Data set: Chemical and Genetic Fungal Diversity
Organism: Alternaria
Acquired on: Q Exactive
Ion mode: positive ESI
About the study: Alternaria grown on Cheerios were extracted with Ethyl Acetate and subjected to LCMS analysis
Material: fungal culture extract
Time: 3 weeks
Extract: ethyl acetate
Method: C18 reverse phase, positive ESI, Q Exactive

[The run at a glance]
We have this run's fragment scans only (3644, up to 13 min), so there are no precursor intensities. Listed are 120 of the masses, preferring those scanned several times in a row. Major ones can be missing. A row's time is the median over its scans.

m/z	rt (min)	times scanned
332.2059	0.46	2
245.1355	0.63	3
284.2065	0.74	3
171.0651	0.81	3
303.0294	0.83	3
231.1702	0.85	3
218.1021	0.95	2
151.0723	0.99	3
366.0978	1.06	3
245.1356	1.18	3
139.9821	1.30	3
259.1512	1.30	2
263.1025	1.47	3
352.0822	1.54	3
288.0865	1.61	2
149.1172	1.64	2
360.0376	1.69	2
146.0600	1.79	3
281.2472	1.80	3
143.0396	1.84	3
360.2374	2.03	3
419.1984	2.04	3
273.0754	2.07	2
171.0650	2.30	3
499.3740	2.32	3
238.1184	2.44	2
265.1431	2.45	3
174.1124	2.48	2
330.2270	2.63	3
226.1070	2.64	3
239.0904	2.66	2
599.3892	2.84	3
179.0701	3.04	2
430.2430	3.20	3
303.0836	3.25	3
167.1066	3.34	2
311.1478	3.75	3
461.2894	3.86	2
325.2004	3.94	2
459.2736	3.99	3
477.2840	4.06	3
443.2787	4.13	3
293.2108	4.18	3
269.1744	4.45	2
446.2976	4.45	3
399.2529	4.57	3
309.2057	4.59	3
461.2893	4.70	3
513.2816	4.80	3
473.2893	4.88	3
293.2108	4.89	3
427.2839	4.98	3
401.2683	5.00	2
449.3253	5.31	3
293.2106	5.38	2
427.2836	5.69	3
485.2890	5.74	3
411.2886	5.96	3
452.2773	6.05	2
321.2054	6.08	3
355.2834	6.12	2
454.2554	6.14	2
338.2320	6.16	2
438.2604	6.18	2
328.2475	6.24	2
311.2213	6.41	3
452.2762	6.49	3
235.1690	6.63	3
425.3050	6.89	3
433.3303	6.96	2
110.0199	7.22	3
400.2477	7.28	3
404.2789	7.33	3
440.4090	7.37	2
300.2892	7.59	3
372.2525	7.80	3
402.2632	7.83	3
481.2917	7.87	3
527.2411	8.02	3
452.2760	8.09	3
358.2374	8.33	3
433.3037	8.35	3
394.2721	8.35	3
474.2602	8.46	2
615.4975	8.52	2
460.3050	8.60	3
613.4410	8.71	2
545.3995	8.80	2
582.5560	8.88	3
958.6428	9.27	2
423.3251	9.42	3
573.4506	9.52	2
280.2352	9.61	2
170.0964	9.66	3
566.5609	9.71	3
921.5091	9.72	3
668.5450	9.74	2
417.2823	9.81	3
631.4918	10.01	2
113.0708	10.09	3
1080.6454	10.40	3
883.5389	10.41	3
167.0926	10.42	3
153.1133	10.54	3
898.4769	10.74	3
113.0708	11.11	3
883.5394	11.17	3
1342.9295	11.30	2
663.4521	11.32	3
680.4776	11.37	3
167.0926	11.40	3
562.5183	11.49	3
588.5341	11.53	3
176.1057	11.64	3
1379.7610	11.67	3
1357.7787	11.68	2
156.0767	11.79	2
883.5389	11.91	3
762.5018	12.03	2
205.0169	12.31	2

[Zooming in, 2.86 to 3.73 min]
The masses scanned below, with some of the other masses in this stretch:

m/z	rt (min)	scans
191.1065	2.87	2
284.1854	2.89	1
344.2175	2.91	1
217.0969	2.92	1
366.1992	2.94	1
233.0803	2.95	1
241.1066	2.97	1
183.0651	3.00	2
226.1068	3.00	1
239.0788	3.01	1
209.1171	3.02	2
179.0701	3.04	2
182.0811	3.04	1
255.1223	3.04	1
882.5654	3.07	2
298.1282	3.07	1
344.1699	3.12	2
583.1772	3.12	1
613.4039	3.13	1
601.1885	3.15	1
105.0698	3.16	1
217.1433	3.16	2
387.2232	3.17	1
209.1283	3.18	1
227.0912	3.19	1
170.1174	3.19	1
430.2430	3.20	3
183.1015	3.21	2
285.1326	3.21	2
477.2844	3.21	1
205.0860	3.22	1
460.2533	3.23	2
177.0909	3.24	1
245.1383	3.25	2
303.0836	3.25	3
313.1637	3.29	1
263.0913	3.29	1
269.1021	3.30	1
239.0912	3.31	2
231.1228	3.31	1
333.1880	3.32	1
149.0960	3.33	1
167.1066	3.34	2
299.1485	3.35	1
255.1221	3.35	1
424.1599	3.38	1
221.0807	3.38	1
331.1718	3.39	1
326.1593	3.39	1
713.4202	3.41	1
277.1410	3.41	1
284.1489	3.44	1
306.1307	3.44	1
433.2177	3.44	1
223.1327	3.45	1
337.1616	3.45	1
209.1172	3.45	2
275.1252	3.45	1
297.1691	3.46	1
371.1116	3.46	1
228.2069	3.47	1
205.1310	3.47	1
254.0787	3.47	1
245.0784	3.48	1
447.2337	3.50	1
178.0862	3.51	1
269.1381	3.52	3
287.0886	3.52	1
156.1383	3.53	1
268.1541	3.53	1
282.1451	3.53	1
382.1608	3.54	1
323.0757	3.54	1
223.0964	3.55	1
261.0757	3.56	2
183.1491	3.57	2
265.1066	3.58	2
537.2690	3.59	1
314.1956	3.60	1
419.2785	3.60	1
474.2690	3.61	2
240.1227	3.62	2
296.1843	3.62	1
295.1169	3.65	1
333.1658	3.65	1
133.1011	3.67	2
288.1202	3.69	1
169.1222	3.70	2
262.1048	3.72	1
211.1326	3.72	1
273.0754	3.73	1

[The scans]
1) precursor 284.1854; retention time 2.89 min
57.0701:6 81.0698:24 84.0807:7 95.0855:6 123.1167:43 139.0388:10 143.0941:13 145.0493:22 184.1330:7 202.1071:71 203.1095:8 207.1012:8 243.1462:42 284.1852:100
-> Best ion formula, uncertain: C15H26NO4+. Estimated probability 0.81.

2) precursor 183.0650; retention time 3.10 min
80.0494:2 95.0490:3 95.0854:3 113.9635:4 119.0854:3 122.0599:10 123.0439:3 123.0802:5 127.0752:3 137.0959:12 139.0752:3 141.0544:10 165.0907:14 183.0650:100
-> Losses from the precursor: C2H2O to 141.0544, CO2 to 139.0752, C2H4O2 to 123.0439. Composition C9H11O4+; not identified further. This scan alone may not settle the call.

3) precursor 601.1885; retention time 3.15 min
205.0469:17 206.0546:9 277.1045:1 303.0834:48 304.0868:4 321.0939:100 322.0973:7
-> Ion C28H34NaO13+, likely [M+Na]+ of C28H34O13; structure open. Estimated probability 0.76.

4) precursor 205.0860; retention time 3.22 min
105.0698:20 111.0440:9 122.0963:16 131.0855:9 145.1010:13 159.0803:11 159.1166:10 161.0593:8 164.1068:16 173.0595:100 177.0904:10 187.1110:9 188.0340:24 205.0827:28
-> Composition C12H13O3+; not identified further. Estimated probability 0.93.

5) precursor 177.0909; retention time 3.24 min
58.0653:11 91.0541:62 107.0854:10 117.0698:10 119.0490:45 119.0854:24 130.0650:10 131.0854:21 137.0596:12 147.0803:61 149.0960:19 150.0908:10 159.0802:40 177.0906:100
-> Fragment formulas: 159.0802 C11H11O+, 147.0803 C10H11O+, 119.0490 C8H7O+, 91.0541 C7H7+. Composition C11H13O2+; not identified further. Estimated probability 0.99.

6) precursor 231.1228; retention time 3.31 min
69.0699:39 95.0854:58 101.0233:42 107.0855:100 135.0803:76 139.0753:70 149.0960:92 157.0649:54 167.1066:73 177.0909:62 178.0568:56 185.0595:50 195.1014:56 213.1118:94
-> Peaks explained: 213.1118 C11H17O4+, 149.0960 C10H13O+, 107.0855 C8H11+. Formula C11H18O5 ([M+H]+), rings plus double bonds: 3. No structure assigned.

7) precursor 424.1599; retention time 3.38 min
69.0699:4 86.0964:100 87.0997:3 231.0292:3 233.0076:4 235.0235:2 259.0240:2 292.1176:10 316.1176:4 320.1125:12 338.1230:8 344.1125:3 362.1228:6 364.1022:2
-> Peaks explained: 320.1125 C16H18NO6+, 292.1176 C15H18NO5+, 86.0964 C5H12N+. Ion C20H26NO9+, likely [M+H]+ of C20H25NO9; structure open. Estimated probability 0.95.

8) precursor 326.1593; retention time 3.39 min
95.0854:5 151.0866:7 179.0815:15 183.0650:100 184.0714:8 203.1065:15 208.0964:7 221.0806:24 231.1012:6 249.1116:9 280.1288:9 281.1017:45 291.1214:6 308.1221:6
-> Losses from the precursor: C2H7N to 281.1017. Best ion formula, uncertain: C16H24NO6+. This scan alone may not settle the call. Estimated probability 0.84.

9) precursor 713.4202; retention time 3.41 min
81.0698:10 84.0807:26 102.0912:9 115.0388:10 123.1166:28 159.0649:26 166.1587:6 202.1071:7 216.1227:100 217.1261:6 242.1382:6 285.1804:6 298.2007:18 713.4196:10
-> Best ion formula, uncertain: C36H61N2O12+. Estimated probability 0.67.

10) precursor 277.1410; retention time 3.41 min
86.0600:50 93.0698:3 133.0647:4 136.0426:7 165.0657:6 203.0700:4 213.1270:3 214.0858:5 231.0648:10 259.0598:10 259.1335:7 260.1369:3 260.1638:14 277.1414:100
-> Best ion formula, uncertain: C14H22NaO4+. Another ion of the same compound would help confirm this.

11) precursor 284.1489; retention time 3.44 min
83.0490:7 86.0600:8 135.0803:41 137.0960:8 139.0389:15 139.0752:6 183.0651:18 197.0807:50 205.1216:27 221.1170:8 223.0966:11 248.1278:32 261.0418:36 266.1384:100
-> Composition C14H22NO5+; not identified further. Estimated probability 0.99.

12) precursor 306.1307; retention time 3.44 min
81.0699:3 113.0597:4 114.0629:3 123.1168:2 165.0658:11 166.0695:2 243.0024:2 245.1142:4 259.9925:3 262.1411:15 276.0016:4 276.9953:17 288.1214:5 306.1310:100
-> Losses from the precursor: H2O to 288.1214, CO2 to 262.1411. Best ion formula, uncertain: C14H21NNaO5+.

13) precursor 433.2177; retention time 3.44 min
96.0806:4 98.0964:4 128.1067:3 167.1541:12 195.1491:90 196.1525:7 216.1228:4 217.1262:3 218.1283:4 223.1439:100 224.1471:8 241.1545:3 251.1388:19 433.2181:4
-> Low-mass fragments fit 167.1541 C10H19N2+. Tentative formulas, best first: C20H37N2O4S2+, score 0.10.

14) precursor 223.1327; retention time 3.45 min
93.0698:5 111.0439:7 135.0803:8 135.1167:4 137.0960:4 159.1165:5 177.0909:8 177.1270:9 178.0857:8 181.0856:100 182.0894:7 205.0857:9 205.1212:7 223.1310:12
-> Losses from the precursor: C3H6 to 181.0856. Ion C13H19O3+, likely [M+H]+ of C13H18O3; structure open. Estimated probability 0.84.

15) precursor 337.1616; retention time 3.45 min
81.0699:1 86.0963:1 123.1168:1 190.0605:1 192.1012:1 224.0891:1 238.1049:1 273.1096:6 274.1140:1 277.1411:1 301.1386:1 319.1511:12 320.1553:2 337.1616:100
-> Losses from the precursor: H2O to 319.1511. Assigned product ions: 319.1511 C16H24NaO5+, 277.1411 C14H22NaO4+, 123.1168 C9H15+, 81.0699 C6H9+. Best ion formula, uncertain: C16H26NaO6+. Estimated probability 0.83.

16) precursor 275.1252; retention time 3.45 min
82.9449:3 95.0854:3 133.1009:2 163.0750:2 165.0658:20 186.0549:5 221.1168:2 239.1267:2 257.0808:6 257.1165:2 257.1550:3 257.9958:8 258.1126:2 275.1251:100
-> Composition C14H20NaO4+; not identified further. Another ion of the same compound would help confirm this.

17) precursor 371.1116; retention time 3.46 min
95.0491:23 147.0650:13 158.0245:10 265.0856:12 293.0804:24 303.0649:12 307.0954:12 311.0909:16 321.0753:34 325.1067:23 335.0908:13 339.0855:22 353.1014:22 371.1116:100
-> Composition C20H19O7+; not identified further. Estimated probability 1.00.

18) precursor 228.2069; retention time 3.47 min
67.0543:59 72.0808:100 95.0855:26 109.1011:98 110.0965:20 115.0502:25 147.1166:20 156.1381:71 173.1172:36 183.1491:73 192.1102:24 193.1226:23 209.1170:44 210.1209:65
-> Losses from the precursor: C2H7N to 183.1491. Composition C12H26N3O+; not identified further. This scan alone may not settle the call. Estimated probability 0.94.

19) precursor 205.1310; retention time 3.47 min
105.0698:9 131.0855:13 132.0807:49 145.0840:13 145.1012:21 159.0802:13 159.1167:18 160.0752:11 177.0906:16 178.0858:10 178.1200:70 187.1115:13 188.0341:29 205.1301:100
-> Losses from the precursor: HCN to 178.1200. Best ion formula, uncertain: C10H18N2NaO+. This scan alone may not settle the call. Estimated probability 0.83.

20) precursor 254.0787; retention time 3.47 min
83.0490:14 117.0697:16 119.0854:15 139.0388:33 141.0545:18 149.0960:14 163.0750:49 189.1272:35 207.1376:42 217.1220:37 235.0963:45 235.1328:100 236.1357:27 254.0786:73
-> Low-mass fragments fit 141.0545 C7H9O3+, 139.0388 C7H7O3+, 119.0854 C9H11+, 117.0697 C9H9+, 83.0490 C5H7O+.

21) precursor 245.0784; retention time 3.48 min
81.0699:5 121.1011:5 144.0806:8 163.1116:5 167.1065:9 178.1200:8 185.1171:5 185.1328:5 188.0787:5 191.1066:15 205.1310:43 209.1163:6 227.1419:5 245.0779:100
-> Best ion formula, uncertain: C12H14NaO4+.

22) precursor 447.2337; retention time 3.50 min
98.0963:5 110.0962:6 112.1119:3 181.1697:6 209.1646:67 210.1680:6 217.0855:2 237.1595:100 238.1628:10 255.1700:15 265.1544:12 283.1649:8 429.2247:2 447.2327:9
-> Low-mass fragments fit 110.0962 C7H12N+.

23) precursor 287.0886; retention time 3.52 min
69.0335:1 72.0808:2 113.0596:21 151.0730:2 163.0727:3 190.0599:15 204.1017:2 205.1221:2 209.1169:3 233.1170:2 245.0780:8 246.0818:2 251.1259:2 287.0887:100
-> Losses from the precursor: C2H2O to 245.0780. Best ion formula, uncertain: C14H16NaO5+. Estimated probability 0.51.

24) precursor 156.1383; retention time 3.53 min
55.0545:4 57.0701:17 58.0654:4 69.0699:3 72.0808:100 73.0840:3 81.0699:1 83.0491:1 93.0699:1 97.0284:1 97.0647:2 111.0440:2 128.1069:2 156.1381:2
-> Ion C9H18NO+, likely [M+H]+ of C9H17NO; structure open. Estimated probability 0.83.

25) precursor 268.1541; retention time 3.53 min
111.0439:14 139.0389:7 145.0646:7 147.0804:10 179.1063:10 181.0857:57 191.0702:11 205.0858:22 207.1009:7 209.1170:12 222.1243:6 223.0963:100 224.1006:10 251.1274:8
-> Peaks explained: 223.0963 C12H15O4+, 205.0858 C12H13O3+, 181.0857 C10H13O3+, 111.0439 C6H7O2+. Composition C14H22NO4+; not identified further. Estimated probability 0.98.

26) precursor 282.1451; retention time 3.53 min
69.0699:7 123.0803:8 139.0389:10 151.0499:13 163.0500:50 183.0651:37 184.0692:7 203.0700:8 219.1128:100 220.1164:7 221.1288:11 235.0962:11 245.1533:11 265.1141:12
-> Best ion formula, uncertain: C13H20N3O4+. This scan alone may not settle the call. Estimated probability 0.74.

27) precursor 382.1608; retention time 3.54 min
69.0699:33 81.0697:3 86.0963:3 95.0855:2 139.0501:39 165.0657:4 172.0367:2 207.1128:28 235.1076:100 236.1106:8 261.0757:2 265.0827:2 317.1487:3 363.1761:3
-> Best ion formula, uncertain: C17H24N3O7+. Estimated probability 0.69.

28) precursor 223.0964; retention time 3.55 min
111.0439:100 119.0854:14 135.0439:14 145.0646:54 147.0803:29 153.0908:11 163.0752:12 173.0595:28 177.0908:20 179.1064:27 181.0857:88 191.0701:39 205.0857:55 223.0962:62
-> Composition C12H15O4+; not identified further. Estimated probability 1.00.

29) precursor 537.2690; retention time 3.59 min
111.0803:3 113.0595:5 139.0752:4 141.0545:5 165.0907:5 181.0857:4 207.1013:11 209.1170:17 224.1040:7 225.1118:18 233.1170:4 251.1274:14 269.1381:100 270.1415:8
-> Composition C28H41O10+; not identified further. Estimated probability 0.99.

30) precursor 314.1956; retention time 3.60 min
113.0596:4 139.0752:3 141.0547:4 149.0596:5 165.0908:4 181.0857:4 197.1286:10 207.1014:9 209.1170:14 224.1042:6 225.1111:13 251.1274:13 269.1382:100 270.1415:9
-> Composition C16H28NO5+; not identified further. Estimated probability 0.96.

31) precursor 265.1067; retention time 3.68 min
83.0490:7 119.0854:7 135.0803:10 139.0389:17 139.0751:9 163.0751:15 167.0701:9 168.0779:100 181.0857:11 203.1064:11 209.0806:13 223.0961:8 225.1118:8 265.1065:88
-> Composition C14H17O5+; not identified further. Estimated probability 0.99. Likely class: Pyrans.

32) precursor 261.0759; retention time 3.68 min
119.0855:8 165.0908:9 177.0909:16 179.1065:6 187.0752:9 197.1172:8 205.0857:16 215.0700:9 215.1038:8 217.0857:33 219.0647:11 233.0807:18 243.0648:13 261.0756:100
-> Composition C14H13O5+; not identified further. Estimated probability 0.99.

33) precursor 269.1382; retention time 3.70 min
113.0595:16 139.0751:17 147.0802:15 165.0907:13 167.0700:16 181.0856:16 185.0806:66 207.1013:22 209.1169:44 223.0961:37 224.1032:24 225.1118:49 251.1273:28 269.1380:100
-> Fragment formulas: 225.1118 C12H17O4+, 209.1169 C12H17O3+, 185.0806 C9H13O4+. Composition C14H21O5+; not identified further. Estimated probability 0.99.

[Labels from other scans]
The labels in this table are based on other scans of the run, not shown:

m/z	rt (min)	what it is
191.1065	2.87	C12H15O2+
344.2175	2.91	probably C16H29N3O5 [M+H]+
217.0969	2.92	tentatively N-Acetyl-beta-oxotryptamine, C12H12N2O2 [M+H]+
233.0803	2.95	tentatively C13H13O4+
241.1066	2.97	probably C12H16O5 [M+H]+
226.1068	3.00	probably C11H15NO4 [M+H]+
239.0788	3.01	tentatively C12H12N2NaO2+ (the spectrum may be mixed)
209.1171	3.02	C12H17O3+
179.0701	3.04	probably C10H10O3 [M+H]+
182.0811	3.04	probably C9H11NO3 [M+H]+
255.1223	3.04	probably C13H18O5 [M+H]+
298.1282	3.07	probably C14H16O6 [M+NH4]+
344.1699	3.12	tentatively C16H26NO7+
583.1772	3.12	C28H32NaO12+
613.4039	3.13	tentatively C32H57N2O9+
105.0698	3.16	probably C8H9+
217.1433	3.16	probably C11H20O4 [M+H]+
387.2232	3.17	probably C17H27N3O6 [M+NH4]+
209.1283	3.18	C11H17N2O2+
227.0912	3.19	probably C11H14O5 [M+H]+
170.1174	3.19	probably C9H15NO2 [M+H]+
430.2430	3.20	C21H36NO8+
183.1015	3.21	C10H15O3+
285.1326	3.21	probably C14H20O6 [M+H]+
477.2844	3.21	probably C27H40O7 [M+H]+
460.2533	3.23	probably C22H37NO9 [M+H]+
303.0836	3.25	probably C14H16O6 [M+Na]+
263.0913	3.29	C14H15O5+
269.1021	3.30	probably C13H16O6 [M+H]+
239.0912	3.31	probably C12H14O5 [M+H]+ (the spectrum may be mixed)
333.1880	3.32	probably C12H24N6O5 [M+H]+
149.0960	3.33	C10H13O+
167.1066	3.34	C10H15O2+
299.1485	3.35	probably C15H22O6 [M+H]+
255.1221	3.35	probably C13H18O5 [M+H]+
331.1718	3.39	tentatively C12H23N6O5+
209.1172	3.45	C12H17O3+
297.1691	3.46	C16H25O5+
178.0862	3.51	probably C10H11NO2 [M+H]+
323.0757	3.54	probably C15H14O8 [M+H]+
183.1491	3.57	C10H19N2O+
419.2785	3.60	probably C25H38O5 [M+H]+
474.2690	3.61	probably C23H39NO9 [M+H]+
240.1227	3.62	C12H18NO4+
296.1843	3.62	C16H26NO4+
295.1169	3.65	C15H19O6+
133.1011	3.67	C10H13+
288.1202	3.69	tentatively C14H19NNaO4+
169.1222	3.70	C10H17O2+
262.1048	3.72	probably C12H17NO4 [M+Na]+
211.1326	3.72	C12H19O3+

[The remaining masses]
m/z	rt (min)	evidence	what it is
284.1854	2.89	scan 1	tentatively C15H26NO4+
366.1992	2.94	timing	probably [M+Na]+ of the molecule that gives 344.2175 (C16H29N3O5)
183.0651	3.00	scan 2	probably C9H11O4+
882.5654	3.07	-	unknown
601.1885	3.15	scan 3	probably C28H34O13 [M+Na]+
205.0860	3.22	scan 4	C12H13O3+
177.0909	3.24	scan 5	C11H13O2+
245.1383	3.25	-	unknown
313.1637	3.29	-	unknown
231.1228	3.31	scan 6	probably C11H18O5 [M+H]+
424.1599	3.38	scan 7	probably C20H25NO9 [M+H]+
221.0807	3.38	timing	probably [M+H-H2O]+ of the molecule that gives 239.0912 (C12H14O5)
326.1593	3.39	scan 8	tentatively C16H24NO6+
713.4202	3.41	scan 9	tentatively C36H61N2O12+
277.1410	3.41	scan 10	tentatively C14H22NaO4+
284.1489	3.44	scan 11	C14H22NO5+
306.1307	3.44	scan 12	tentatively C14H21NNaO5+
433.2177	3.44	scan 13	unknown
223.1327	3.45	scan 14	probably C13H18O3 [M+H]+
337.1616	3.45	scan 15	tentatively C16H26NaO6+
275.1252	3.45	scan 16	probably C14H20NaO4+
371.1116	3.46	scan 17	C20H19O7+
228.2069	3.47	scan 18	probably C12H26N3O+
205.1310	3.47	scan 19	tentatively C10H18N2NaO+
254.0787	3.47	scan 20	unknown
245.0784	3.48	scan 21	tentatively C12H14NaO4+
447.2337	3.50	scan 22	unknown
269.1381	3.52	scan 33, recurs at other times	C14H21O5+ (perhaps background, or a peak's tail)
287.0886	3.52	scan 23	tentatively C14H16NaO5+
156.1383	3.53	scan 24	probably C9H17NO [M+H]+
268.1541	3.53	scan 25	C14H22NO4+
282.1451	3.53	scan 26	tentatively C13H20N3O4+
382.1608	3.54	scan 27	tentatively C17H24N3O7+
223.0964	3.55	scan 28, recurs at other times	C12H15O4+ (perhaps background, or a peak's tail)
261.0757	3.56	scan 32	C14H13O5+
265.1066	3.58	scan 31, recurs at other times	C14H17O5+ (perhaps background, or a peak's tail)
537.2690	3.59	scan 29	C28H41O10+
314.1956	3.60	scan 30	C16H28NO5+
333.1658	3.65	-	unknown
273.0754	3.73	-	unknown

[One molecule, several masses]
- At 2.91 min, 2 masses probably come from one molecule, C16H29N3O5: 344.2175 [M+H]+ and 366.1992 [M+Na]+.
- At 3.31 min, 2 masses probably come from one molecule, C12H14O5: 239.0912 [M+H]+ and 221.0807 [M+H-H2O]+.